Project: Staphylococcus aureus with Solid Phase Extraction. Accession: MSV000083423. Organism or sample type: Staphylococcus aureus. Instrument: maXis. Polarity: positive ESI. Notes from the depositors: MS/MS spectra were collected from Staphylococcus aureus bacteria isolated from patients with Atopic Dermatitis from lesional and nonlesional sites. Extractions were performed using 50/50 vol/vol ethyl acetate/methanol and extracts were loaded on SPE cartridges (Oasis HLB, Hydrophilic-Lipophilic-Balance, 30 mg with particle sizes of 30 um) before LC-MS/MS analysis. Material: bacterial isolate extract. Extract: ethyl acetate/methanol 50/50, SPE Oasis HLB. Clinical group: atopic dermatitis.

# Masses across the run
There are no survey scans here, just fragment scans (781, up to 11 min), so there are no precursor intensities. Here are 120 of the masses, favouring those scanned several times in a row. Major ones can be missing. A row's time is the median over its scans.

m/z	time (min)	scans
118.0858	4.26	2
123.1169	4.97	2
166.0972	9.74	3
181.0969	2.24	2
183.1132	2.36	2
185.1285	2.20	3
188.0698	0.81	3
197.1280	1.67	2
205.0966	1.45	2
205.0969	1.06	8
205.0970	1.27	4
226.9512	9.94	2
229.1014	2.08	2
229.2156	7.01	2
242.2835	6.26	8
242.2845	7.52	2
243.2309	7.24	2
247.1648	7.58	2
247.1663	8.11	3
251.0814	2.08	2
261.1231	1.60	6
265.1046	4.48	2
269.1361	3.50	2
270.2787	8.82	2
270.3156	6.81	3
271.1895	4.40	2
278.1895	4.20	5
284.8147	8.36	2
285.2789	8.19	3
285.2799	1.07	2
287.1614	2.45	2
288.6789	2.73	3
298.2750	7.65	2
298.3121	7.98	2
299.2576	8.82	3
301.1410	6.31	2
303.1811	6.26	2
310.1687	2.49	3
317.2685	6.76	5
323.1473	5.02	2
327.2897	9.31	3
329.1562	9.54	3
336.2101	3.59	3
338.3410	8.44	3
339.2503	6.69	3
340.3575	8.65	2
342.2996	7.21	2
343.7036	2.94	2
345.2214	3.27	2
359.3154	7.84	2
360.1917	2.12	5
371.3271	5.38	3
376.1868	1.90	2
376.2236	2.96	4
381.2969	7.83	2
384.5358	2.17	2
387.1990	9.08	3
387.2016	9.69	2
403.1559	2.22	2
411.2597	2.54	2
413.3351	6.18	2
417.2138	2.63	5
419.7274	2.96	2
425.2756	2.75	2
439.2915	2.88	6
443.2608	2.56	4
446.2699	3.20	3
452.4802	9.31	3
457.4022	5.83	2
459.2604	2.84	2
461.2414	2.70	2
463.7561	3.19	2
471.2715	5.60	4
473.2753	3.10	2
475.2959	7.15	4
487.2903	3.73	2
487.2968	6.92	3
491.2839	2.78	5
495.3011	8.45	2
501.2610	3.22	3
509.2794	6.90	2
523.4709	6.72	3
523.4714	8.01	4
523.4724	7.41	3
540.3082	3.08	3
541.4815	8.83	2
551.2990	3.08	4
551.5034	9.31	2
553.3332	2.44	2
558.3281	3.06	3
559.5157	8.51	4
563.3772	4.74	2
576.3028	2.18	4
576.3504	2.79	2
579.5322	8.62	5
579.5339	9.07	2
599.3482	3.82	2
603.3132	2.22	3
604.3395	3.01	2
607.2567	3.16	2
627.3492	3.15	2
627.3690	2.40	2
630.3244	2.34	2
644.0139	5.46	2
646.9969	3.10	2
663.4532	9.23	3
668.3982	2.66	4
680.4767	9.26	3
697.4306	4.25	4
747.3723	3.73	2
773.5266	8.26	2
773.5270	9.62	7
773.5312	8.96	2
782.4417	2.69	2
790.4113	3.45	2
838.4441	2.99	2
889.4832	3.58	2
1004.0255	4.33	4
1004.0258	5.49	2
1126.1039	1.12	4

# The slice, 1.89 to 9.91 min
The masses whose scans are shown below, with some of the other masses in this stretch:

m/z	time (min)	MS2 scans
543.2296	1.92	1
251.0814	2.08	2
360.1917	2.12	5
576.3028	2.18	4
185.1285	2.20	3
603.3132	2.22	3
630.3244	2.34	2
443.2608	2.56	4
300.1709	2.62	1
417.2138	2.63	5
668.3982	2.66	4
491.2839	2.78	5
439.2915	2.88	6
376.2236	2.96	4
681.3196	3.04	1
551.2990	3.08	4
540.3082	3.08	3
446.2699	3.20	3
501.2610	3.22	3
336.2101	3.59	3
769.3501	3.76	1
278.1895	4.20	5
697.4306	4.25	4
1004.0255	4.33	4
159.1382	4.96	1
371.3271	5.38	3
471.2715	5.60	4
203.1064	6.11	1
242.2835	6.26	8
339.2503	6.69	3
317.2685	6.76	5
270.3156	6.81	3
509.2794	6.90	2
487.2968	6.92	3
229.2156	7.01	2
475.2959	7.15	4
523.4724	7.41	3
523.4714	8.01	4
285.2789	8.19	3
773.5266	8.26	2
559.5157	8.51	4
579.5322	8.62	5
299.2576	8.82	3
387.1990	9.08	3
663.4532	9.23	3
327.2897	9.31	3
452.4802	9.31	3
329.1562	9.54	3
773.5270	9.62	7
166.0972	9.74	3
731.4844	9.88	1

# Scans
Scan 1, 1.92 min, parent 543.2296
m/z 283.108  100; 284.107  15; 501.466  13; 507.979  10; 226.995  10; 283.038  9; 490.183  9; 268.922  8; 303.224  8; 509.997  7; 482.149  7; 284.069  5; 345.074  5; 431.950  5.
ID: Candidate ion formulas, none certain: C26H36N2NaO9+, score 0.13.

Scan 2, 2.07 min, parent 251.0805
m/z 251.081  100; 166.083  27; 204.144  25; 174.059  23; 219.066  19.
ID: Likely formula C10H16N2O2S ([M+Na]+, ion C10H16N2NaO2S+). Another ion of the same compound would help confirm this. (p = 0.90).
Assigned peaks:
  166.083 C7H13NNaO2+ (C3H3NS lost)
  174.059 C7H12NO2S+ (C3H4NNa lost)
  251.081 precursor

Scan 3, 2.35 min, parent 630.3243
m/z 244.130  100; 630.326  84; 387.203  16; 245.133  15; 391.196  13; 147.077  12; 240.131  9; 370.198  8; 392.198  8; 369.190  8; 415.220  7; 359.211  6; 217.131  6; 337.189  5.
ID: Likely formula C30H43N7O8 ([M+H]+, ion C30H44N7O8+). (p = 0.95). Likely class: Polypeptides.
Assigned peaks:
  147.077 C5H11N2O3+
  630.326 precursor
Ranked candidates for C30H43N7O8 [M+H]+:
  NCCCCC(NC(=O)C1CCC(=O)N1)C(=O)NC(Cc1ccccc1)C(=O)N1CCCC1C(=O)NC(CCC(N)=O)C(=O)O (in silico): 0.23
  none of these: 0.77

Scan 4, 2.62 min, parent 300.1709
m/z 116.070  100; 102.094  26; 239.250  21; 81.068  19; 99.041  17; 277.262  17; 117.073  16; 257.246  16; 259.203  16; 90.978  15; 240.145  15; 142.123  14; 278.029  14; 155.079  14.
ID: By mass alone: 116.070 C5H10NO2+. Candidate ion formulas, none certain: C17H22N3O2+, score 0.10.

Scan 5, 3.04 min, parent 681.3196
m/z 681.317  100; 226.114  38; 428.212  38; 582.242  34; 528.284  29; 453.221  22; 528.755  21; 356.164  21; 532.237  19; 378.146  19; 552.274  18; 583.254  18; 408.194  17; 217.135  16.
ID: Likely formula C32H46N6O9 ([M+Na]+, ion C32H46N6NaO9+). Another ion of the same compound would help confirm this. (p = 0.77).
Assigned peaks:
  552.274 C27H39N5NaO6+ (C5H7NO3 lost)
  681.317 precursor

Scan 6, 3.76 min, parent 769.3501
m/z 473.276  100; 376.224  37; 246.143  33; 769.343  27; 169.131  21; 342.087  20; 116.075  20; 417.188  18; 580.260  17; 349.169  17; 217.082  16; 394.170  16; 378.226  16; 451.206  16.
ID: Likely formula C39H50N6O9 ([M+Na]+, ion C39H50N6NaO9+). Another ion of the same compound would help confirm this. (p = 0.78).
Assigned peaks:
  169.131 C7H18N2NaO+
  769.343 precursor

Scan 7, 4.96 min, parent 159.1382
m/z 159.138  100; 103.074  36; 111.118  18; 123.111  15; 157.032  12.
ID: Likely formula C9H18O2 ([M+H]+, ion C9H19O2+). (p = 0.92).
Assigned peaks:
  103.074 C5H11O2+ (C4H8 lost)
  111.118 C8H15+ (CH4O2 lost)
  159.138 precursor
Ranked candidates for C9H18O2 [M+H]+:
  Butyl isovalerate, CCCCOC(=O)CC(C)C: 0.35
  butyl (2R)-2-methylbutanoate, CCCCOC(=O)C(C)CC: 0.12
  Butyl valerate, CCCCOC(=O)CCCC: 0.10
  none of these: 0.43

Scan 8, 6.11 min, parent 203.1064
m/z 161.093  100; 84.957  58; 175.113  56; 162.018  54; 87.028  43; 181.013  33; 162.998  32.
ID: The ion is C13H15O2+. A better scan would help confirm this.

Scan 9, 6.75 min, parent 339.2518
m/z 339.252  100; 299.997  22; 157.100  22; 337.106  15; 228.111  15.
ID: The ion is C18H36NaO4+. Another ion of the same compound would help confirm this.

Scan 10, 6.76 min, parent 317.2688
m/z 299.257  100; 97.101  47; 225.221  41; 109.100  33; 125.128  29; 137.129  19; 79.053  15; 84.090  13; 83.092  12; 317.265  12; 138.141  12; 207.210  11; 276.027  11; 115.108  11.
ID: Likely formula C18H36O4 ([M+H]+, ion C18H37O4+). (p = 0.96).
Assigned peaks:
  79.053 C6H7+
  97.101 C7H13+
  109.100 C8H13+
  207.210 C15H27+
  225.221 C15H29O+ (C3H8O3 lost)
  299.257 C18H35O3+ (H2O lost)
  317.265 precursor

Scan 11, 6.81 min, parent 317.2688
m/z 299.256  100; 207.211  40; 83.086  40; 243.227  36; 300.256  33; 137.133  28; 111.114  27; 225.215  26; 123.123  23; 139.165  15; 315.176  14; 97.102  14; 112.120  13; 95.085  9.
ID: Likely the lipid MG 15:0 (C18H36O4, [M+H]+). A better scan would help confirm this. (p = 0.73).
Assigned peaks:
  83.086 C6H11+
  95.085 C7H11+
  97.102 C7H13+
  137.133 C10H17+
  207.211 C15H27+
  299.256 C18H35O3+ (H2O lost)

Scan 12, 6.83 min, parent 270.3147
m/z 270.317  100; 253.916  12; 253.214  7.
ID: Ion formula probably C18H40N+. A better scan would help confirm this.

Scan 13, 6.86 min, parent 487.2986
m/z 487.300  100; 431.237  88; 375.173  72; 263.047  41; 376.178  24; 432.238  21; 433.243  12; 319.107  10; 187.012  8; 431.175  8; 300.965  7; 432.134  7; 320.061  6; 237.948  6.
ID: Ion formula probably C29H44O4P+. (p = 0.66).
Assigned peaks:
  319.107 C17H20O4P+ (C12H24 lost)
  375.173 C21H28O4P+ (C8H16 lost)
  431.237 C25H36O4P+ (C4H8 lost)
  487.300 precursor
Ranked candidates for C29H43O4P [M+H]+:
  CC(C)(C)c1cc2c(c(C(C)(C)C)c1)OP(=O)(O)Oc1c(cc(C(C)(C)C)cc1C(C)(C)C)C2: 0.45
  none of these: 0.55

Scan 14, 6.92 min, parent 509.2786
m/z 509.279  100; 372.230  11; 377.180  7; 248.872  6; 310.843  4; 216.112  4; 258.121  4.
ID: Ion formula probably C29H43NaO4P+. Another ion of the same compound would help confirm this.

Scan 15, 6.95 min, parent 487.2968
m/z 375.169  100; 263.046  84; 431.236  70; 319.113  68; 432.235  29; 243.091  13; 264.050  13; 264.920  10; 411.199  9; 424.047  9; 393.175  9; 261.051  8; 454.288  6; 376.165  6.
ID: Mass differences fit C4H8 to 431.236. Candidate ion formulas, none certain: C28H43N2O3S+, score 0.10.

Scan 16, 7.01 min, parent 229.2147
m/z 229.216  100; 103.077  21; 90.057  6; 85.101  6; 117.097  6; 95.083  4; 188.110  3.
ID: Ion formula probably C14H29O2+. (p = 0.66).
Assigned peaks:
  85.101 C6H13+ (C8H16O2 lost)
  103.077 C5H11O2+ (C9H18 lost)
  229.216 precursor
Ranked candidates for C14H28O2 [M+H]+:
  Dodecyl acetate, CCCCCCCCCCCCOC(C)=O: 0.43
  Ethyl dodecanoate, CCCCCCCCCCCC(=O)OCC: 0.04
  none of these: 0.53

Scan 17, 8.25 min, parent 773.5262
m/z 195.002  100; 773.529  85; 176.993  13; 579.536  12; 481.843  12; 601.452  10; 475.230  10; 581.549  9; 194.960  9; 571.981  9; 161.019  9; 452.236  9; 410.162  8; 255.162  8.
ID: Likely formula C40H79O10P ([M+Na]+, ion C40H79NaO10P+). (p = 0.80). Likely class: Glycerophospholipids.
Assigned peaks:
  195.002 C3H9NaO6P+
  581.549 C37H73O4+ (C3H6NaO6P lost)
  773.529 precursor

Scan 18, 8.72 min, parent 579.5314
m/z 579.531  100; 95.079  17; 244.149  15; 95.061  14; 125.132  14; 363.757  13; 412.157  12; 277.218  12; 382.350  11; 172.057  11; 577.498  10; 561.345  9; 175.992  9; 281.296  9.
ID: By mass alone: 125.132 C9H17+, 95.061 C5H7N2+.

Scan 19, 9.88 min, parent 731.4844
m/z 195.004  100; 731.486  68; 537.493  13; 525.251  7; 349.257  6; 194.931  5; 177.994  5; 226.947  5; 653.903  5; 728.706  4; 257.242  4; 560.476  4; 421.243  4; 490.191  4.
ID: Likely formula C37H73O10P ([M+Na]+, ion C37H73NaO10P+). (p = 0.92).
Assigned peaks:
  349.257 C18H37O6+
  731.486 precursor

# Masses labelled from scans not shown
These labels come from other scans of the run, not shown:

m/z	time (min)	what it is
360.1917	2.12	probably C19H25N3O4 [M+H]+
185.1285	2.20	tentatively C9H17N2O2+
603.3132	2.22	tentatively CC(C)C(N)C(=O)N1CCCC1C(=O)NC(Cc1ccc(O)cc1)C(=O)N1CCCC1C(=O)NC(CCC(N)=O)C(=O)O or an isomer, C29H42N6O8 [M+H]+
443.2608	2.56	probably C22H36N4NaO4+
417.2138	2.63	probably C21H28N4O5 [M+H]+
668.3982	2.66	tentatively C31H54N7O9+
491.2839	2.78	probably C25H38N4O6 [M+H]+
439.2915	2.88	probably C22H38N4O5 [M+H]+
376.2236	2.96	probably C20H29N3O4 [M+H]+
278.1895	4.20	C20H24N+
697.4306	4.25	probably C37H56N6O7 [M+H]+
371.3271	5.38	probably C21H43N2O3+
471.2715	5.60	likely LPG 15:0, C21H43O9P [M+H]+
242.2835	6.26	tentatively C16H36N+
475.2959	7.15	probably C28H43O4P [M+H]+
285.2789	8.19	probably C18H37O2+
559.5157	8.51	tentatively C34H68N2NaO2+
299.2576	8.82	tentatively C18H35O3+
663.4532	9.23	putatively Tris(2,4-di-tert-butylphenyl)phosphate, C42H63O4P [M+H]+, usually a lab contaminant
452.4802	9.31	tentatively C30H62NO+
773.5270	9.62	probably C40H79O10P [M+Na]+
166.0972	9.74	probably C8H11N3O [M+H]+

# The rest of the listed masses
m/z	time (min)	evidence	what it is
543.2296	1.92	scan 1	not assigned
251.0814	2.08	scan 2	probably C10H16N2O2S [M+Na]+
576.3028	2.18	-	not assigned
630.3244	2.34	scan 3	probably C30H43N7O8 [M+H]+
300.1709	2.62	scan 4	not assigned
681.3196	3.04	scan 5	probably C32H46N6O9 [M+Na]+
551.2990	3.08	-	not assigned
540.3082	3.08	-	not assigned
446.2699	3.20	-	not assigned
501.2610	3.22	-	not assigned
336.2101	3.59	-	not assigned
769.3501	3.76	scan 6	probably C39H50N6O9 [M+Na]+
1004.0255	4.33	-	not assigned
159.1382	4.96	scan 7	probably C9H18O2 [M+H]+
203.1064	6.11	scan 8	probably C13H15O2+
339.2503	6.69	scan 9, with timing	probably [M+Na]+ of the molecule that gives 317.2685 (likely MG 15:0)
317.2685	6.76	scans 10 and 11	likely MG 15:0, C18H36O4 [M+H]+
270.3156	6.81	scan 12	tentatively C18H40N+
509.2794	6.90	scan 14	tentatively C29H43NaO4P+
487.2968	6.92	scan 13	tentatively C29H44O4P+
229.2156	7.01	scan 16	tentatively C14H29O2+
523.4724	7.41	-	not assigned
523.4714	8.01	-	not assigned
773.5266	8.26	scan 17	probably C40H79O10P [M+Na]+
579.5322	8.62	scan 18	not assigned
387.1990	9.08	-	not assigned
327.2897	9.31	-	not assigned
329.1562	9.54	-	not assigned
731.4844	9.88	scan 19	probably C37H73O10P [M+Na]+

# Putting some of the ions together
- At 6.76 min, 2 masses probably come from one molecule, likely MG 15:0 (C18H36O4): 317.2685 [M+H]+ and 339.2503 [M+Na]+.